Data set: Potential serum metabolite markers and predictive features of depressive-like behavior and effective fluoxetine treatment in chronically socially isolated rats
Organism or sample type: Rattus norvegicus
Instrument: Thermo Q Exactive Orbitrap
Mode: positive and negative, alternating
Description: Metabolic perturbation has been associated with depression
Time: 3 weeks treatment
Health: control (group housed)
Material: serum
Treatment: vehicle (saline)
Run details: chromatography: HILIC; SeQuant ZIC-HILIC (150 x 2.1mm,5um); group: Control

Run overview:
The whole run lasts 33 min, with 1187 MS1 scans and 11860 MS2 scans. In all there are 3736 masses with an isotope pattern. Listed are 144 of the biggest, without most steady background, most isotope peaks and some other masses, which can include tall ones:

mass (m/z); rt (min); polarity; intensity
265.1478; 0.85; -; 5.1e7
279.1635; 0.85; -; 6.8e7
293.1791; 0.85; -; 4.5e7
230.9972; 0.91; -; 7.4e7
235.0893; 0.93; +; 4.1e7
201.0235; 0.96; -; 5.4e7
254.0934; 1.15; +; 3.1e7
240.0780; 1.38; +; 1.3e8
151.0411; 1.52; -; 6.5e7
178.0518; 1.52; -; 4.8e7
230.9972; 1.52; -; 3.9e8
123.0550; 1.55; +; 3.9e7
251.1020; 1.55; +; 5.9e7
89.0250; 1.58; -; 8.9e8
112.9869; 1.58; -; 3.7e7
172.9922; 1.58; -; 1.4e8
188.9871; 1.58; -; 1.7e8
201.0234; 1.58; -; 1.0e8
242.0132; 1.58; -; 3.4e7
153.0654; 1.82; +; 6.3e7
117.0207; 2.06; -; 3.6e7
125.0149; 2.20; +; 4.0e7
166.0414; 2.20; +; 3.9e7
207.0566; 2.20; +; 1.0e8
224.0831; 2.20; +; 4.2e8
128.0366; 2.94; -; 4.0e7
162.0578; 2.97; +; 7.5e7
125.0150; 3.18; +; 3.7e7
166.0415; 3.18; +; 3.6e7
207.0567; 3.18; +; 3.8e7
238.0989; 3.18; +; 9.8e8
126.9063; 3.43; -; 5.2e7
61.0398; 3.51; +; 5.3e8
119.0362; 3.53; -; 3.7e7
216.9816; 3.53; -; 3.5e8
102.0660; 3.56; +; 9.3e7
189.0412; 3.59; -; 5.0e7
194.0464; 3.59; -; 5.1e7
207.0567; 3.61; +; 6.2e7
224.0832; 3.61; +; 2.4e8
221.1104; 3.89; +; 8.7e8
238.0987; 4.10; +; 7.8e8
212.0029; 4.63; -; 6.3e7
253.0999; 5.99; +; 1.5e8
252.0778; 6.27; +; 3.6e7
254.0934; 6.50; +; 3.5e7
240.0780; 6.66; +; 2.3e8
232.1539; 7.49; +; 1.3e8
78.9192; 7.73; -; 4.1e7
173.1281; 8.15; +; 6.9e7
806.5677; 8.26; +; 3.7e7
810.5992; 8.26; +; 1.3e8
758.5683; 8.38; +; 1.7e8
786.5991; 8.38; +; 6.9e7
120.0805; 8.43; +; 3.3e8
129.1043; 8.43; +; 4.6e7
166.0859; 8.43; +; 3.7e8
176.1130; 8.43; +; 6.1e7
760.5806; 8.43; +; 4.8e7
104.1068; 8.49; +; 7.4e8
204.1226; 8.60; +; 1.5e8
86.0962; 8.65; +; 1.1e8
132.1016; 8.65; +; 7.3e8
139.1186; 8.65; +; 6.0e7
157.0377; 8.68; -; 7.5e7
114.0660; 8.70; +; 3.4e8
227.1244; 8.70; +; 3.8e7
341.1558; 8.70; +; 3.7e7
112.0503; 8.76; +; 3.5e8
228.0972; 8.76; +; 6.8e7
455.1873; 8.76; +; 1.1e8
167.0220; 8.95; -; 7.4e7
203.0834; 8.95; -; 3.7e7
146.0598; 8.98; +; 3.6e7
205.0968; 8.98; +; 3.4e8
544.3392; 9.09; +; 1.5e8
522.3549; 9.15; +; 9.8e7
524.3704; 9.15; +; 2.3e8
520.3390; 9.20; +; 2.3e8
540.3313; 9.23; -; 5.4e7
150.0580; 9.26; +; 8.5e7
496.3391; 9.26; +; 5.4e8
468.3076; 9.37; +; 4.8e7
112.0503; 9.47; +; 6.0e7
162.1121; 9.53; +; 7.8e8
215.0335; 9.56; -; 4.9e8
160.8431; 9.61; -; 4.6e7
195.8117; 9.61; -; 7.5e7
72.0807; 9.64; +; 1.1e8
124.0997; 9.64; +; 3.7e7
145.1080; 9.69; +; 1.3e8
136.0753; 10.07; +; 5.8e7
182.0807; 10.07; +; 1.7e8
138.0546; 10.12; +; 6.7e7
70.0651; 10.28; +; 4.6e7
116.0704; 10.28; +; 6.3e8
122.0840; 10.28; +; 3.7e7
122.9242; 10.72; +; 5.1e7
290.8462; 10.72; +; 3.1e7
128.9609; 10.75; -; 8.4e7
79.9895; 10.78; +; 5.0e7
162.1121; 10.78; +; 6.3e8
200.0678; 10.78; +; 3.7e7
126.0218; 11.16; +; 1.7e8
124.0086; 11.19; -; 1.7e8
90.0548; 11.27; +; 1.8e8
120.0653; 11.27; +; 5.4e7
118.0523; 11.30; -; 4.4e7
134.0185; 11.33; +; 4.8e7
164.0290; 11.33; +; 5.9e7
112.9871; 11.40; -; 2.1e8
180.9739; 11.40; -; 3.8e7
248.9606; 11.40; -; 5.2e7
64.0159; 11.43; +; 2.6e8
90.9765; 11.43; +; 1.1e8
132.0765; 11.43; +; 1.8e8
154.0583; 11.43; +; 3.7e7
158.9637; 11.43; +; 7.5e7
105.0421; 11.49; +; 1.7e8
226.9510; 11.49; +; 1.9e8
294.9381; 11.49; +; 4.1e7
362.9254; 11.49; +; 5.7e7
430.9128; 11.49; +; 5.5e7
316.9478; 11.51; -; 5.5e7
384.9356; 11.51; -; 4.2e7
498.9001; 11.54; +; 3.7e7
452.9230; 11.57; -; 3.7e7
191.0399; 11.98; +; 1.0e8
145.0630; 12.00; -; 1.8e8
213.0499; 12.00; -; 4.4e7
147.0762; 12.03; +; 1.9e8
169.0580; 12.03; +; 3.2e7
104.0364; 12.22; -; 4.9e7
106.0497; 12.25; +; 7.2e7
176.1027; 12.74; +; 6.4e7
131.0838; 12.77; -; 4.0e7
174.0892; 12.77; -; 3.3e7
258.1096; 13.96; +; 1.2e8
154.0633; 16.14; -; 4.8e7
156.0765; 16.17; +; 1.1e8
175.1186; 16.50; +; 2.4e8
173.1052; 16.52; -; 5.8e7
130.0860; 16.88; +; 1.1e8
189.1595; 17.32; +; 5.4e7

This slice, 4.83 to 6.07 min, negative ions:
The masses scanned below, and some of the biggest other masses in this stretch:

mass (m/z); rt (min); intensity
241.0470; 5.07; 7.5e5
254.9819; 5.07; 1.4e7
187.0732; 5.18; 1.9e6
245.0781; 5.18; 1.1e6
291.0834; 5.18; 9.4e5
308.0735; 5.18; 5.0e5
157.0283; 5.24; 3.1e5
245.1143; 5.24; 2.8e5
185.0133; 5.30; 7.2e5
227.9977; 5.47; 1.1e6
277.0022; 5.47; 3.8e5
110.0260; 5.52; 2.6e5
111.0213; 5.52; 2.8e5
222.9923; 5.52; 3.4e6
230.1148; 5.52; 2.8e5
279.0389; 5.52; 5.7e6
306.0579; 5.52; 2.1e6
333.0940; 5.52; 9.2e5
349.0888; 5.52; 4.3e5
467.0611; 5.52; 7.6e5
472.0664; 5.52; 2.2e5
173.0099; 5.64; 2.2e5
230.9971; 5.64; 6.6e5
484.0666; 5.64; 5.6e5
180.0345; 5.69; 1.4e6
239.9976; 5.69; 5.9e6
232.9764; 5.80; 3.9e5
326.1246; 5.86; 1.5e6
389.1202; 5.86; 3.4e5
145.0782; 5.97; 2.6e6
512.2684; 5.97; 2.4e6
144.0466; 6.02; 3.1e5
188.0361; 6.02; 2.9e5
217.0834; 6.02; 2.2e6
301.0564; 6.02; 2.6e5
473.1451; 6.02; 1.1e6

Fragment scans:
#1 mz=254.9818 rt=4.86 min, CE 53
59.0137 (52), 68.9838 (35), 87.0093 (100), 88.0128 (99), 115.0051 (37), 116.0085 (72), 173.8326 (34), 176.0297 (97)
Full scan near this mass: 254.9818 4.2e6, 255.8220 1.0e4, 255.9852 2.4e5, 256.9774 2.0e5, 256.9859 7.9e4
Ion formula probably C6H7O9S-. Some main peaks are unassigned, so the spectrum may be mixed.

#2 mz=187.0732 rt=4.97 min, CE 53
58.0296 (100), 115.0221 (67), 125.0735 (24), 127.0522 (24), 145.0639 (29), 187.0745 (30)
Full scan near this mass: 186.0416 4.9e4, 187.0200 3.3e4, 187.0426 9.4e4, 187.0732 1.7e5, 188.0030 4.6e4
Composition C7H11N2O4-; not identified further. Estimated probability 0.92. Class: Carboxylic acids and derivatives.
Peak formulas, by exact mass: m/z 187.0745 C7H11N2O4- (precursor); m/z 127.0522 C5H7N2O2-; m/z 58.0296 C2H4NO-

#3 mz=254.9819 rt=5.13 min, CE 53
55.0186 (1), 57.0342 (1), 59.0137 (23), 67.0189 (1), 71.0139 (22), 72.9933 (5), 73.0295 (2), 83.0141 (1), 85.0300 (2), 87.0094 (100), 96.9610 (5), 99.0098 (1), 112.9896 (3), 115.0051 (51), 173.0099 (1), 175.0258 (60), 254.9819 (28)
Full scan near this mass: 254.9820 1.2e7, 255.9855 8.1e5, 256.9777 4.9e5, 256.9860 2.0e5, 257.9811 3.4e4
C6H7O9S-; most likely C6H8O9S as [M-H]-. No structure assigned. Estimated probability 0.98.
Peak formulas, by exact mass: m/z 254.9819 C6H7O9S- (precursor); m/z 175.0258 C6H7O6-; m/z 96.9610 HO4S-; m/z 87.0094 C3H3O3-; m/z 72.9933 C2HO3-; m/z 71.0139 C3H3O2-; m/z 59.0137 C2H3O2-
Possible structures for C6H8O9S [M-H]- (probability): ascorbic acid 2-sulfate, O=C1OC(C(O)CO)C(O)=C1OS(=O)(=O)O, p=43%; Ascorbic acid 3-sulfate, O=C1OC(C(O)CO)C(OS(=O)(=O)O)=C1O, p=20%; something else, p=37%

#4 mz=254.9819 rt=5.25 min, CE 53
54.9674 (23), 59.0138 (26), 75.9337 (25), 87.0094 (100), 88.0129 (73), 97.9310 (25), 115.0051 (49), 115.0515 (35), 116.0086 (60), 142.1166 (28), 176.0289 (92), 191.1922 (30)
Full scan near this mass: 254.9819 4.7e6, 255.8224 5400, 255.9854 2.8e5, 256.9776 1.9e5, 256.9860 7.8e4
Ion formula probably C6H7O9S-. Some main peaks are unassigned, so the spectrum may be mixed.

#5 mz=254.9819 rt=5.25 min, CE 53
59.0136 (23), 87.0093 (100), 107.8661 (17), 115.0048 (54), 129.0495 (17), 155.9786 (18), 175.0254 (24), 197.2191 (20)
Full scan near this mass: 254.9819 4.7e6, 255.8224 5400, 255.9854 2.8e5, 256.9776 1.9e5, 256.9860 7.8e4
Neutral losses: SO3 to 175.0254. No confident formula. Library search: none.

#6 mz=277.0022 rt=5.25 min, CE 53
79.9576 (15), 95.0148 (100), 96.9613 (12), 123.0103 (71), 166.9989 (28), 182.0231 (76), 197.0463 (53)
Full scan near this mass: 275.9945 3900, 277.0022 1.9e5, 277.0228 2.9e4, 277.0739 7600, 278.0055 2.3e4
Composition C9H9O8S-; not identified further. Estimated probability 1.00. Class: Benzene and substituted derivatives.
Peak formulas, by exact mass: m/z 197.0463 C9H9O5-; m/z 182.0231 C8H6O5-•; m/z 96.9613 HO4S-; m/z 95.0148 C5H3O2-

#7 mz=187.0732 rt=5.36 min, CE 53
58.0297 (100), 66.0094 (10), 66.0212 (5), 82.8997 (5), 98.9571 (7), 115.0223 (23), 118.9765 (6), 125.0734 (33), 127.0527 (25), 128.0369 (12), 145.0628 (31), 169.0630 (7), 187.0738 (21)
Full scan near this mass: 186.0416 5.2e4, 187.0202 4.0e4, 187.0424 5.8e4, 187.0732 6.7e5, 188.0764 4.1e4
Composition C7H11N2O4-; not identified further. Estimated probability 0.92. Class: Carboxylic acids and derivatives.
Peak formulas, by exact mass: m/z 187.0738 C7H11N2O4- (precursor); m/z 169.0630 C7H9N2O3-; m/z 145.0628 C5H9N2O3-; m/z 127.0527 C5H7N2O2-; m/z 125.0734 C6H9N2O-; m/z 58.0297 C2H4NO-

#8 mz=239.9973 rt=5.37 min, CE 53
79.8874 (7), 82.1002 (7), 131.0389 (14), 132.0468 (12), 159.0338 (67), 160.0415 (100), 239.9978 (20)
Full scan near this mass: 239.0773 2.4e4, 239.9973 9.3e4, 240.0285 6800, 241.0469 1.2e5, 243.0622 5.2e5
Ion formula probably C9H6NO5S-. Estimated probability 0.81.
Peak formulas, by exact mass: m/z 239.9978 C9H6NO5S- (precursor); m/z 160.0415 C9H6NO2-; m/z 159.0338 C9H5NO2-•; m/z 132.0468 C8H6NO-; m/z 131.0389 C8H5NO-•

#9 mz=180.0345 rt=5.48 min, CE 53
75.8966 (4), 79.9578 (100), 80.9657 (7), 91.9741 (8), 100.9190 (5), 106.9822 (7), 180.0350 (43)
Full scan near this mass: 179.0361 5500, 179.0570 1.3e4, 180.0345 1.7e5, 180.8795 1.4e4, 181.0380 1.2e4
C5H10NO4S-; most likely C5H11NO4S as [M-H]-. No structure assigned. Estimated probability 0.90.
Peak formulas, by exact mass: m/z 180.0350 C5H10NO4S- (precursor); m/z 80.9657 HO3S-
Possible structures for C5H11NO4S [M-H]- (probability): Acamprosate, CC(=O)NCCCS(=O)(=O)O, p=18%; 2-(propanoylamino)ethanesulfonic acid, CCC(=O)NCCS(=O)(=O)O, p=10%; 2-(2-oxopropylamino)ethanesulfonic acid, CC(=O)CNCCS(=O)(=O)O, p=5%; something else, p=67%

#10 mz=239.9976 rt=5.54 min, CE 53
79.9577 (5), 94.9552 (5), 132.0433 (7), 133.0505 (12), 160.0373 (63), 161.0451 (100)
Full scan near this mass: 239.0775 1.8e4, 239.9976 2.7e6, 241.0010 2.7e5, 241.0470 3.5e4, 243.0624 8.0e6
Ion formula probably C9H6NO5S-. This scan alone may not settle the call. Some main peaks are unassigned, so the spectrum may be mixed.

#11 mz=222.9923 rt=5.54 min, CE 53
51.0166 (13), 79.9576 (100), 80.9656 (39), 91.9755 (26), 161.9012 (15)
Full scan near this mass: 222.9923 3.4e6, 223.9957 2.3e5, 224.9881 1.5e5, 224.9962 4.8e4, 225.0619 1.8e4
C6H7O7S-; most likely C6H8O7S as [M-H]-. No structure assigned. Estimated probability 0.73.
Peak formulas, by exact mass: m/z 80.9656 HO3S-
Possible structures for C6H8O7S [M-H]- (probability): 6-formyloxy-3-hydroxy-3,4-dihydro-2H-pyran-4-sulfonic acid, O=COC1=CC(S(=O)(=O)O)C(O)CO1, p=9%; 2-(2-sulfoethyl)but-2-enedioic acid, O=C(O)C=C(CCS(=O)(=O)O)C(=O)O, p=6%; 2-(1-sulfopropylidene)propanedioic acid, CCC(=C(C(=O)O)C(=O)O)S(=O)(=O)O, p=5%; 6-formyloxy-4-hydroxy-3,4-dihydro-2H-pyran-3-sulfonic acid, O=COC1=CC(O)C(S(=O)(=O)O)CO1, p=4%; something else, p=76%

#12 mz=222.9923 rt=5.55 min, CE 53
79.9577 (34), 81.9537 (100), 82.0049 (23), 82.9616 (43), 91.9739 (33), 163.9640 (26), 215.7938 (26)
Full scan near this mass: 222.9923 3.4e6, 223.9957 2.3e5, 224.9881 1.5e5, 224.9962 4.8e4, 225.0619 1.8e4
Reads as inorganic or metal-containing ion. Estimated probability 0.80.

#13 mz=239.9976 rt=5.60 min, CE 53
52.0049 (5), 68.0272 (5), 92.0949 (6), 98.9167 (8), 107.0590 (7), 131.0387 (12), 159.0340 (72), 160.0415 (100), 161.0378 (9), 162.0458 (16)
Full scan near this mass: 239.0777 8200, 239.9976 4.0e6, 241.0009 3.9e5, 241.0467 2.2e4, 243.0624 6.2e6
Ion formula probably C9H6NO5S-. Estimated probability 0.81.
Peak formulas, by exact mass: m/z 160.0415 C9H6NO2-; m/z 159.0340 C9H5NO2-•; m/z 131.0387 C8H5NO-•

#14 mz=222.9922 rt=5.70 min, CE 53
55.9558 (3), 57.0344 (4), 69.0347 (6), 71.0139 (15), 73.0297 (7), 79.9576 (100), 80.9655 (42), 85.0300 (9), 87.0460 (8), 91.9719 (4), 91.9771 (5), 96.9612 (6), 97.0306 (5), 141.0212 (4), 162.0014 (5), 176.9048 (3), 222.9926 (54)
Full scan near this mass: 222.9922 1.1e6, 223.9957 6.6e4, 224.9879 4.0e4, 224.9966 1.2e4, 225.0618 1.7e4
C6H7O7S-; most likely C6H8O7S as [M-H]-. No structure assigned. Estimated probability 0.98.
Peak formulas, by exact mass: m/z 222.9926 C6H7O7S- (precursor); m/z 97.0306 C5H5O2-; m/z 96.9612 HO4S-; m/z 87.0460 C4H7O2-; m/z 85.0300 C4H5O2-; m/z 80.9655 HO3S-; m/z 73.0297 C3H5O2-; m/z 71.0139 C3H3O2-; m/z 69.0347 C4H5O-

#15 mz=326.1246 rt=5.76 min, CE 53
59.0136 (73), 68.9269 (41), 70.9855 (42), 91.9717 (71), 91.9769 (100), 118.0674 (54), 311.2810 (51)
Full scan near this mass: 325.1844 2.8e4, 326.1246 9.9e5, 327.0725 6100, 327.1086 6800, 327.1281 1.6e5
Ion formula probably C15H20NO7-. This scan alone may not settle the call. Some main peaks are unassigned, so the spectrum may be mixed.

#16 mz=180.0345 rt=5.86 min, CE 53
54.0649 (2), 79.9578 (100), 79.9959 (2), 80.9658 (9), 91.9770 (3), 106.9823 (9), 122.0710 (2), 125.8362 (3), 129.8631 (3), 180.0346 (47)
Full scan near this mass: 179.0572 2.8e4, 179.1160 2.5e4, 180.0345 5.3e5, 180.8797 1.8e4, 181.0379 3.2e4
C5H10NO4S-; most likely C5H11NO4S as [M-H]-. No structure assigned. Estimated probability 0.90.
Peak formulas, by exact mass: m/z 180.0346 C5H10NO4S- (precursor); m/z 80.9658 HO3S-
Possible structures for C5H11NO4S [M-H]- (probability): Acamprosate, CC(=O)NCCCS(=O)(=O)O, p=18%; 2-(propanoylamino)ethanesulfonic acid, CCC(=O)NCCS(=O)(=O)O, p=10%; 2-(2-oxopropylamino)ethanesulfonic acid, CC(=O)CNCCS(=O)(=O)O, p=5%; something else, p=67%

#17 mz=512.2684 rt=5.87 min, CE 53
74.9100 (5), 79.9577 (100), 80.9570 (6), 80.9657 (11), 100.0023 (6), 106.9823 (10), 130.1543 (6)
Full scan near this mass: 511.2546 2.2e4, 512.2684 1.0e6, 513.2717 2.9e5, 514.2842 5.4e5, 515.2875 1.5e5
C26H42NO7S-; most likely C26H43NO7S as [M-H]-. No structure assigned. Estimated probability 0.97. Class: Steroids and steroid derivatives.
Peak formulas, by exact mass: m/z 80.9657 HO3S-
Possible structures for C26H43NO7S [M-H]- (probability): CC(C=CC(=O)NCCS(=O)(=O)O)C1CCC2C3C(O)C(O)C4CC(O)CCC4(C)C3CCC12C, p=9%; CC(CCC(=O)NCCS(=O)(=O)O)C1CCC2C3C(O)C=C4CC(O)CCC4(C)C3CC(O)C12C (in silico), p=4%; something else, p=87%

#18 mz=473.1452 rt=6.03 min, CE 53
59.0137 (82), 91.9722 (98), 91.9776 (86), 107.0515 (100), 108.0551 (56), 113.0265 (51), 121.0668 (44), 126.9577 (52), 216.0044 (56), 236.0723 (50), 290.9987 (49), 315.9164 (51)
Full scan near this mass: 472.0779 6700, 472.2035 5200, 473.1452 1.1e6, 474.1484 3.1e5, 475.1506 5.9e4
Ion formula probably C24H25O10-. This scan alone may not settle the call. Some main peaks are unassigned, so the spectrum may be mixed.

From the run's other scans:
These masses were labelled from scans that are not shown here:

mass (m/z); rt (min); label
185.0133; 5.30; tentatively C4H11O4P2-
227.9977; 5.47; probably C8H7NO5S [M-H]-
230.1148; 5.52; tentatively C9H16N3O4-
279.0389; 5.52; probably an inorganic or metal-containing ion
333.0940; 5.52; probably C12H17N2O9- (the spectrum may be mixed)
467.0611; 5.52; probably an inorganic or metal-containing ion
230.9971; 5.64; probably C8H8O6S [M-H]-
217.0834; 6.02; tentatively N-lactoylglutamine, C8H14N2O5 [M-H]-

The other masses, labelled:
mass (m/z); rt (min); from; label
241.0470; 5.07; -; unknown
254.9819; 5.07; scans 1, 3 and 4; probably C6H8O9S [M-H]-
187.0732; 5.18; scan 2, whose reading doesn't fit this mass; unknown
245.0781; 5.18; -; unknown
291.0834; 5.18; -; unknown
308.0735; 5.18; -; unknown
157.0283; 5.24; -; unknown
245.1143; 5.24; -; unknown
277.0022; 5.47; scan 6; C9H9O8S-
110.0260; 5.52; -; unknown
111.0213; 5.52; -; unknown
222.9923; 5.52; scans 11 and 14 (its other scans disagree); probably C6H8O7S [M-H]-
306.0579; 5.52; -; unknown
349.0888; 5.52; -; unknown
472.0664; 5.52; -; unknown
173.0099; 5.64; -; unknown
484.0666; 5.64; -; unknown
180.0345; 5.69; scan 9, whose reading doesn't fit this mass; unknown
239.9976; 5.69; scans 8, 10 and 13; tentatively C9H6NO5S-
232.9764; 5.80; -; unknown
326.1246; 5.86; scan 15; tentatively C15H20NO7- (the spectrum may be mixed)
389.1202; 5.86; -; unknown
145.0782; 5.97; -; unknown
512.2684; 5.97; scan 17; probably C26H43NO7S [M-H]-
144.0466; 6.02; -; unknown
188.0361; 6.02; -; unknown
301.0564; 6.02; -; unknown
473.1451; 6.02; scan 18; tentatively C24H25O10- (the spectrum may be mixed)